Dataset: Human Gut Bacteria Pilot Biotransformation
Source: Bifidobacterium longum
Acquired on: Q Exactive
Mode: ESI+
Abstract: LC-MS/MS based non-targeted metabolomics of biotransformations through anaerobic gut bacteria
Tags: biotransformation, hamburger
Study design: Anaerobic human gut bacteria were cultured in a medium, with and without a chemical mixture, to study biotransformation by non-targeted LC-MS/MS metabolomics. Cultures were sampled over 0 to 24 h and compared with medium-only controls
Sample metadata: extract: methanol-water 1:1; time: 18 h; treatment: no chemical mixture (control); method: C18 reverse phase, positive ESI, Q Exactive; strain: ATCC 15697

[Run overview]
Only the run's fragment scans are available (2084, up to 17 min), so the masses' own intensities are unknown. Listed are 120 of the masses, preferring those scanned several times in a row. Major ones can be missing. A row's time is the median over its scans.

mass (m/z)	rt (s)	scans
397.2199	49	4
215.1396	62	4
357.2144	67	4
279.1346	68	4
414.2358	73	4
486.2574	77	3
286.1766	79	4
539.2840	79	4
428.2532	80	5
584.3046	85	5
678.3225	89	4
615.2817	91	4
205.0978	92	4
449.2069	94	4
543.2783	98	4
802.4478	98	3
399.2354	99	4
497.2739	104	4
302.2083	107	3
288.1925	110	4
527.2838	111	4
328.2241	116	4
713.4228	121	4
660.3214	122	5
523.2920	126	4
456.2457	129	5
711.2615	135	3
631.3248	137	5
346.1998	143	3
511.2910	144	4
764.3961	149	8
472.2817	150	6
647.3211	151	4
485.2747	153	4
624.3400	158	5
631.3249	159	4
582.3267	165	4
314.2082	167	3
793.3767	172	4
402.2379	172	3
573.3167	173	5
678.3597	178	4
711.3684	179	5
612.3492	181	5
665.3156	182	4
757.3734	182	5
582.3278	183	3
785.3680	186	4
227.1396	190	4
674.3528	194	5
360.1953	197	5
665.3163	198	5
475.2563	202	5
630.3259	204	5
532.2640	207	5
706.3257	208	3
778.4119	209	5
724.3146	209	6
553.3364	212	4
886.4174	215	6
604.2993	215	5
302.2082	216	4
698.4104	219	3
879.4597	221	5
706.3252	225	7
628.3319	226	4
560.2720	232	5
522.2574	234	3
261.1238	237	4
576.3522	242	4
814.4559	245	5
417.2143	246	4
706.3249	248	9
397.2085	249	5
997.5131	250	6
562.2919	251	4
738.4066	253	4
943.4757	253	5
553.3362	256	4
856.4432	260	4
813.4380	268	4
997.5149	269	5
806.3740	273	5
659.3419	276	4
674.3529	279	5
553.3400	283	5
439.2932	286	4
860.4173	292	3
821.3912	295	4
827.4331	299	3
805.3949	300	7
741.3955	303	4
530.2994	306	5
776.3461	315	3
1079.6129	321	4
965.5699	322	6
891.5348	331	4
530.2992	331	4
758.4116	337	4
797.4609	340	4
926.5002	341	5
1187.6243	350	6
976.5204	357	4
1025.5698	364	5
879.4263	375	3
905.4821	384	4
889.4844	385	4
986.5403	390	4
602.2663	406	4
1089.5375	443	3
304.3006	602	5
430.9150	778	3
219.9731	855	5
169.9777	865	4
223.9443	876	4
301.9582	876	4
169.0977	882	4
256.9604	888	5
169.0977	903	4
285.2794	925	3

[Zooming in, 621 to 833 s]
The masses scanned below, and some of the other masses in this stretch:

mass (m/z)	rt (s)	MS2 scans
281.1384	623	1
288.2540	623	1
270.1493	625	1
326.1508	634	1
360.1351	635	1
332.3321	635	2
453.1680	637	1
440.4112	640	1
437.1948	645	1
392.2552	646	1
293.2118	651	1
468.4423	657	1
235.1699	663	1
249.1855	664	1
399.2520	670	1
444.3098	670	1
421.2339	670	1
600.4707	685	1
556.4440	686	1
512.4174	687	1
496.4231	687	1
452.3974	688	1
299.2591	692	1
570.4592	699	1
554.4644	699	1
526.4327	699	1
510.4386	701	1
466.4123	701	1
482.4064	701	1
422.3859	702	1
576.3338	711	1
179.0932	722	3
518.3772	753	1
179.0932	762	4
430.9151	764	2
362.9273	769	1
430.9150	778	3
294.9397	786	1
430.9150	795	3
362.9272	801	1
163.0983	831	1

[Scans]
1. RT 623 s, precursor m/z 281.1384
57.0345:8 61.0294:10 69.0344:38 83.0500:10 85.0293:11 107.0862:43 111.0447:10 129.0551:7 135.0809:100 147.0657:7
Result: Composition C15H21O5+; not identified further.
Peaks: 57.0345 = C3H5O+ | 61.0294 = C2H5O2+ | 69.0344 = C4H5O+ | 83.0500 = C5H7O+ | 85.0293 = C4H5O2+ | 107.0862 = C8H11+ | 111.0447 = C6H7O2+ | 129.0551 = C6H9O3+ | 135.0809 = C9H11O+ | 147.0657 = C6H11O4+
Chance of each structure for C15H22O6 [M+H-H2O]+: Cc1ccc(C2OC(CO)C(O)C(C(O)CO)O2)cc1C (27%) | Cc1ccc(C2OCC(O)C(C(O)C(O)CO)O2)cc1C (9%) | Cc1ccc(C2OCC(O)C(C(O)C(O)CO)O2)c(C)c1 (7%) | none of these (57%)

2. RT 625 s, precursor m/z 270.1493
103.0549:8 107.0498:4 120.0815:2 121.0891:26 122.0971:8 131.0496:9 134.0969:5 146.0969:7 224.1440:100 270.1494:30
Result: Likely formula C17H19NO2 ([M+H]+, ion C17H20NO2+). Class: Carboxylic acids and derivatives.
Peaks: 103.0549 = C8H7+ | 121.0891 = C8H11N+• | 122.0971 = C8H12N+ | 131.0496 = C9H7O+ | 134.0969 = C9H12N+ | 146.0969 = C10H12N+ | 224.1440 = C16H18N+ (CH2O2 lost) | 270.1494 = C17H20NO2+ precursor
Chance of each structure for C17H19NO2 [M+H]+: Cc1cc(C)cc(NC(Cc2ccccc2)C(=O)O)c1 (in silico) (12%) | 2-(3,4-dimethylanilino)-3-phenylpropanoic acid, Cc1ccc(NC(Cc2ccccc2)C(=O)O)cc1C (3%) | 2-(2,6-dimethylanilino)-3-phenylpropanoic acid, Cc1cccc(C)c1NC(Cc1ccccc1)C(=O)O (3%) | none of these (82%)

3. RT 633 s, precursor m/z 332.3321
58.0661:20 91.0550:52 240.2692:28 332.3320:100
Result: [M]+ of C23H42N: Benzyl-dimethyl-tetradecylammonium, CCCCCCCCCCCCCC[N+](C)(C)Cc1ccccc1, or an isomer much like it. Class: Benzene and substituted derivatives.
Peaks: 58.0661 = C3H8N+ | 91.0550 = C7H7+ | 240.2692 = C16H34N+ (C7H8 lost) | 332.3320 = C23H42N+ precursor

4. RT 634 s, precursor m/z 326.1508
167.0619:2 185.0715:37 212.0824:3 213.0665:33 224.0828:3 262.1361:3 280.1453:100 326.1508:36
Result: Likely formula C18H19N3O3 ([M+H]+, ion C18H20N3O3+).
Peaks: 185.0715 = C11H9N2O+ | 213.0665 = C12H9N2O2+ | 280.1453 = C17H18N3O+ (CH2O2 lost) | 326.1508 = C18H20N3O3+ precursor
Chance of each structure for C18H19N3O3 [M+H]+: CCC(C)C(NC(=O)c1cc2c(cn1)[nH]c1ccccc12)C(=O)O (5%) | CC(C)CC(NC(=O)c1nccc2c1[nH]c1ccccc12)C(=O)O (in silico) (4%) | CC(C)CC(NC(=O)c1cc2c(cn1)[nH]c1ccccc12)C(=O)O (3%) | none of these (88%)

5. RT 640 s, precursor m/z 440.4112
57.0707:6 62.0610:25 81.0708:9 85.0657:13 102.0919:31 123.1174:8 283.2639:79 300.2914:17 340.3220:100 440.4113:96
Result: Likely formula C27H53NO3 ([M+H]+, ion C27H54NO3+).
Peaks: 57.0707 = C4H9+ | 62.0610 = C2H8NO+ | 81.0708 = C6H9+ | 85.0657 = C5H9O+ | 102.0919 = C5H12NO+ | 123.1174 = C9H15+ | 283.2639 = C18H35O2+ | 300.2914 = C18H38NO2+ | 340.3220 = C21H42NO2+ | 440.4113 = C27H54NO3+ precursor
Chance of each structure for C27H53NO3 [M+H]+: CCCCCCCCCCCCCCCC(=O)OCCN1C(C)(C)CC(O)CC1(C)C (in silico) (20%) | none of these (80%)

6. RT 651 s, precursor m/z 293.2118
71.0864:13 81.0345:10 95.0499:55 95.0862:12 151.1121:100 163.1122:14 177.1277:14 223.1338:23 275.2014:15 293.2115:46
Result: Composition C18H29O3+; not identified further.
Peaks: 71.0864 = C5H11+ | 81.0345 = C5H5O+ | 95.0499 = C6H7O+ | 95.0862 = C7H11+ | 151.1121 = C10H15O+ | 163.1122 = C11H15O+ | 177.1277 = C12H17O+ | 223.1338 = C13H19O3+ (C5H10 lost) | 275.2014 = C18H27O2+ (H2O lost) | 293.2115 = C18H29O3+ precursor

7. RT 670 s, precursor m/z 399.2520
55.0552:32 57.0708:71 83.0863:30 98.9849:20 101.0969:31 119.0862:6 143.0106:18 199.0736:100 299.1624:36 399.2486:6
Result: Composition C18H40O7P+; not identified further. Class: Organic phosphoric acids and derivatives.
Peaks: 55.0552 = C4H7+ | 57.0708 = C4H9+ | 83.0863 = C6H11+ | 98.9849 = H4O4P+ | 101.0969 = C6H13O+ | 119.0862 = C9H11+ | 143.0106 = C2H8O5P+ | 199.0736 = C6H16O5P+ | 299.1624 = C12H28O6P+ | 399.2486 = C18H40O7P+ precursor

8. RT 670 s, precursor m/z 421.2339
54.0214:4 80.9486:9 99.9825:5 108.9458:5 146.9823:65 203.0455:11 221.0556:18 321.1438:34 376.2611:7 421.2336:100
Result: Likely formula C18H39O7P ([M+Na]+, ion C18H39NaO7P+).
Peaks: 146.9823 = C2H5NaO4P+ | 203.0455 = C6H13NaO4P+ | 221.0556 = C6H15NaO5P+ | 421.2336 = C18H39NaO7P+ precursor
Chance of each structure for C18H39O7P [M+Na]+: Tri(butoxyethyl)phosphate, CCCCOCCOP(=O)(OCCOCCCC)OCCOCCCC (17%) | none of these (83%)

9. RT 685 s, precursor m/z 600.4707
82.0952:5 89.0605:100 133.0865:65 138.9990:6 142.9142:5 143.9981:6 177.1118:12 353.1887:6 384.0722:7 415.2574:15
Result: Tentatively Polidocanol, CCCCCCCCCCCCOCCOCCOCCOCCOCCOCCOCCOCCOCCO or a related isomer (C30H62O10, [M+NH4]+).
Peaks: 89.0605 = C4H9O2+ | 133.0865 = C6H13O3+ | 177.1118 = C8H17O4+

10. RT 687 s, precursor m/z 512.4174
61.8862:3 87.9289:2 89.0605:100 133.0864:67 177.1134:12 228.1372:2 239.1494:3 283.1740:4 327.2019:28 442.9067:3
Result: Likely formula C26H54O8 ([M+NH4]+, ion C26H58NO8+).
Peaks: 89.0605 = C4H9O2+ | 133.0864 = C6H13O3+ | 177.1134 = C8H17O4+ | 327.2019 = C14H31O8+

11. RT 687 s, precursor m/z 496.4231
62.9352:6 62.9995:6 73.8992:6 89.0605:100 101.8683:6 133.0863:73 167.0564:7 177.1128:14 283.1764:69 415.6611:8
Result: Likely formula C26H54O7 ([M+NH4]+, ion C26H58NO7+). Class: Organooxygen compounds.
Peaks: 167.0564 = C5H11O6+ | 283.1764 = C12H27O7+

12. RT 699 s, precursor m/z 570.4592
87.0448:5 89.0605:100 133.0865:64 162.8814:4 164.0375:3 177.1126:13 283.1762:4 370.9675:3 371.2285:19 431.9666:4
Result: Likely formula C29H60O9 ([M+NH4]+, ion C29H64NO9+). Class: Organooxygen compounds.
Peaks: 87.0448 = C4H7O2+ | 89.0605 = C4H9O2+ | 133.0865 = C6H13O3+ | 177.1126 = C8H17O4+ | 283.1762 = C12H27O7+ | 371.2285 = C16H35O9+
Chance of each structure for C29H60O9 [M+NH4]+: CCCCCCCCCCCC(C)OCCOCCOCCOCCOCCOCCOCCOCCO (26%) | CCCCCCCCCCCCCOCCOCCOCCOCCOCCOCCOCCOCCO (14%) | CCCCCCCCCCC(CC)OCCOCCOCCOCCOCCOCCOCCOCCO (in silico) (4%) | CCCCCCC(CCCCCC)OCCOCCOCCOCCOCCOCCOCCOCCO (in silico) (3%) | none of these (53%)

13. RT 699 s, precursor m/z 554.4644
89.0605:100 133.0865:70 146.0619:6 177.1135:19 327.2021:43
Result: Likely formula C29H60O8 ([M+NH4]+, ion C29H64NO8+).
Peaks: 327.2021 = C14H31O8+
Chance of each structure for C29H60O8 [M+NH4]+: CCCCCCCCCCCCCCCOCCOCCOCCOCCOCCOCCOCCO (24%) | CCCCCCCCCCCCCC(C)OCCOCCOCCOCCOCCOCCOCCO (in silico) (6%) | none of these (70%)

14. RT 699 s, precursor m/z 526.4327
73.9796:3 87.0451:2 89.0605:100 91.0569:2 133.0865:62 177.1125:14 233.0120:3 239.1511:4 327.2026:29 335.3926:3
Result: Likely formula C27H56O8 ([M+NH4]+, ion C27H60NO8+). Class: Organooxygen compounds.
Peaks: 327.2026 = C14H31O8+
Chance of each structure for C27H56O8 [M+NH4]+: CCCCCCCCCCCCCOCCOCCOCCOCCOCCOCCOCCO (19%) | CCCCCCCCCCCC(C)OCCOCCOCCOCCOCCOCCOCCO (in silico) (10%) | none of these (71%)

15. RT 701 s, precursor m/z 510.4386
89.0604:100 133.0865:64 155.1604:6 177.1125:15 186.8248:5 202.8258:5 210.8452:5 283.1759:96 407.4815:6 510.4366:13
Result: Likely formula C27H56O7 ([M+NH4]+, ion C27H60NO7+).
Peaks: 283.1759 = C12H27O7+ | 510.4366 = C27H60NO7+ precursor
Chance of each structure for C27H56O7 [M+NH4]+: CCCCCCCCCCCCCCCOCCOCCOCCOCCOCCOCCO (36%) | CCCCCCCCCCCCCC(C)OCCOCCOCCOCCOCCOCCO (in silico) (7%) | none of these (57%)

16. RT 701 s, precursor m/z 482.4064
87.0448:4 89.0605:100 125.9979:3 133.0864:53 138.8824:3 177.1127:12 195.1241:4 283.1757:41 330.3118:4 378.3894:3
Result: Likely formula C25H52O7 ([M+NH4]+, ion C25H56NO7+).
Peaks: 195.1241 = C8H19O5+ | 283.1757 = C12H27O7+
Chance of each structure for C25H52O7 [M+NH4]+: CCCCCCCCCCCCCOCCOCCOCCOCCOCCOCCO (28%) | CCCCCCCCCCCC(C)OCCOCCOCCOCCOCCOCCO (in silico) (6%) | none of these (66%)

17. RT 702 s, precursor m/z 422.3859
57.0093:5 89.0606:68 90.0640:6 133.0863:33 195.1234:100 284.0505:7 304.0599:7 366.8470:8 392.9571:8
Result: Likely formula C23H48O5 ([M+NH4]+, ion C23H52NO5+).
Peaks: 195.1234 = C8H19O5+
Chance of each structure for C23H48O5 [M+NH4]+: 2-[2-[2-(2-pentadecoxyethoxy)ethoxy]ethoxy]ethanol, CCCCCCCCCCCCCCCOCCOCCOCCOCCO (48%) | none of these (52%)

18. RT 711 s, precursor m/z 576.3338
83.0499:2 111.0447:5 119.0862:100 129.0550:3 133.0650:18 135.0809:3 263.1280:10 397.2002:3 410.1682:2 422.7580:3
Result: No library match. Tentative formulas, best first: C35H46NO6+, score 0.70. If C35H46NO6+: assigned product ions: 263.1280 C15H19O4+, 133.0650 C9H9O+, 119.0862 C9H11+, 111.0447 C6H7O2+.

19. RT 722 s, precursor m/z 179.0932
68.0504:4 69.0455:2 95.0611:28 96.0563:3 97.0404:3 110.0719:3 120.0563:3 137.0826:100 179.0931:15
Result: Composition C8H11N4O+; not identified further.
Peaks: 68.0504 = C4H6N+ | 95.0611 = C5H7N2+ (C3H4N2O lost) | 137.0826 = C6H9N4+ (C2H2O lost) | 179.0931 = C8H11N4O+ precursor

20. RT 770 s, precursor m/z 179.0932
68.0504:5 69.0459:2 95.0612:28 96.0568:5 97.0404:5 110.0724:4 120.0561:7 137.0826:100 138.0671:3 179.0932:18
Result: Composition C8H11N4O+; not identified further.
Peaks: 68.0504 = C4H6N+ | 95.0612 = C5H7N2+ (C3H4N2O lost) | 96.0568 = C4H6N3+ (C4H5NO lost) | 97.0404 = C4H5N2O+ (C4H6N2 lost) | 110.0724 = C5H8N3+ (C3H3NO lost) | 120.0561 = C6H6N3+ (C2H5NO lost) | 137.0826 = C6H9N4+ (C2H2O lost) | 179.0932 = C8H11N4O+ precursor

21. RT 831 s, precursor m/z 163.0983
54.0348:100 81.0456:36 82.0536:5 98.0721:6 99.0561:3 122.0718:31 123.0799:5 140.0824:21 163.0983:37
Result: Composition C8H11N4+; not identified further.
Peaks: 54.0348 = C3H4N+ | 81.0456 = C4H5N2+ (C4H6N2 lost) | 98.0721 = C4H8N3+ (C4H3N lost) | 122.0718 = C6H8N3+ (C2H3N lost) | 163.0983 = C8H11N4+ precursor

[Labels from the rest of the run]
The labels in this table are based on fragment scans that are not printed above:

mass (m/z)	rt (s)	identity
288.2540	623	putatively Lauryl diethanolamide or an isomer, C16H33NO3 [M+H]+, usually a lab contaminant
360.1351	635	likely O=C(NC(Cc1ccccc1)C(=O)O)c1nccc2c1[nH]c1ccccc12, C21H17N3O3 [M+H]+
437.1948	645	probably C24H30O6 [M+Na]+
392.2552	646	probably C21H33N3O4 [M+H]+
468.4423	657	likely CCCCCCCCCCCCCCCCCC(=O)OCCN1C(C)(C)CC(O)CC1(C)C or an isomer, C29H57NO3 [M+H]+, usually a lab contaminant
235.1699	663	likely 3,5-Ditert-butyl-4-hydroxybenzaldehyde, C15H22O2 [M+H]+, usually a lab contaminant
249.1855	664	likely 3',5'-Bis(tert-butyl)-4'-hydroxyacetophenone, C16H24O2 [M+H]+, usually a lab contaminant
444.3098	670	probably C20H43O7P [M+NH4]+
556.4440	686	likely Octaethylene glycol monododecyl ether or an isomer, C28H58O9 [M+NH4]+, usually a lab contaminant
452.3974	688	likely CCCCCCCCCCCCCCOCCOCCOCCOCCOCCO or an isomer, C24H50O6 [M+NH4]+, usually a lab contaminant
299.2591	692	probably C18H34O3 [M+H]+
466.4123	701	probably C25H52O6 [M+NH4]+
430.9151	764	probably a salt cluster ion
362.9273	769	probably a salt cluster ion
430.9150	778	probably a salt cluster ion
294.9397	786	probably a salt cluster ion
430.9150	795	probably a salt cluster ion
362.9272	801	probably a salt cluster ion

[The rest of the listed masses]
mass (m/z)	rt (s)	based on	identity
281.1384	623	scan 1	C15H21O5+
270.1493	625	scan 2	probably C17H19NO2 [M+H]+
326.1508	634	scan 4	probably C18H19N3O3 [M+H]+
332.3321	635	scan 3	Benzyl-dimethyl-tetradecylammonium or an isomer, C23H42N [M]+, usually a lab contaminant
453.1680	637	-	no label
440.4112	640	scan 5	probably C27H53NO3 [M+H]+
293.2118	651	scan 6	C18H29O3+
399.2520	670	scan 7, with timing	probably [M+H]+ of the molecule that gives 421.2339 (C18H39O7P)
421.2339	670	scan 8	probably C18H39O7P [M+Na]+
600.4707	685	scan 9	tentatively Polidocanol or an isomer, C30H62O10 [M+NH4]+, usually a lab contaminant
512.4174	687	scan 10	probably C26H54O8 [M+NH4]+
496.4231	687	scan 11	probably C26H54O7 [M+NH4]+
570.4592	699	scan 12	probably C29H60O9 [M+NH4]+
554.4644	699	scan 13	probably C29H60O8 [M+NH4]+
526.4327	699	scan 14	probably C27H56O8 [M+NH4]+
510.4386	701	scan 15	probably C27H56O7 [M+NH4]+
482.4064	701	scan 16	probably C25H52O7 [M+NH4]+
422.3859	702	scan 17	probably C23H48O5 [M+NH4]+
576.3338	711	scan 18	no label
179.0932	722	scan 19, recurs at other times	C8H11N4O+ (perhaps background, or a peak's tail)
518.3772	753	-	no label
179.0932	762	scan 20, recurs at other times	C8H11N4O+ (perhaps background, or a peak's tail)
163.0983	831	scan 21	C8H11N4+

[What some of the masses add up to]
- At 670 s, 2 masses probably come from one molecule, C18H39O7P: 421.2339 [M+Na]+ and 399.2520 [M+H]+.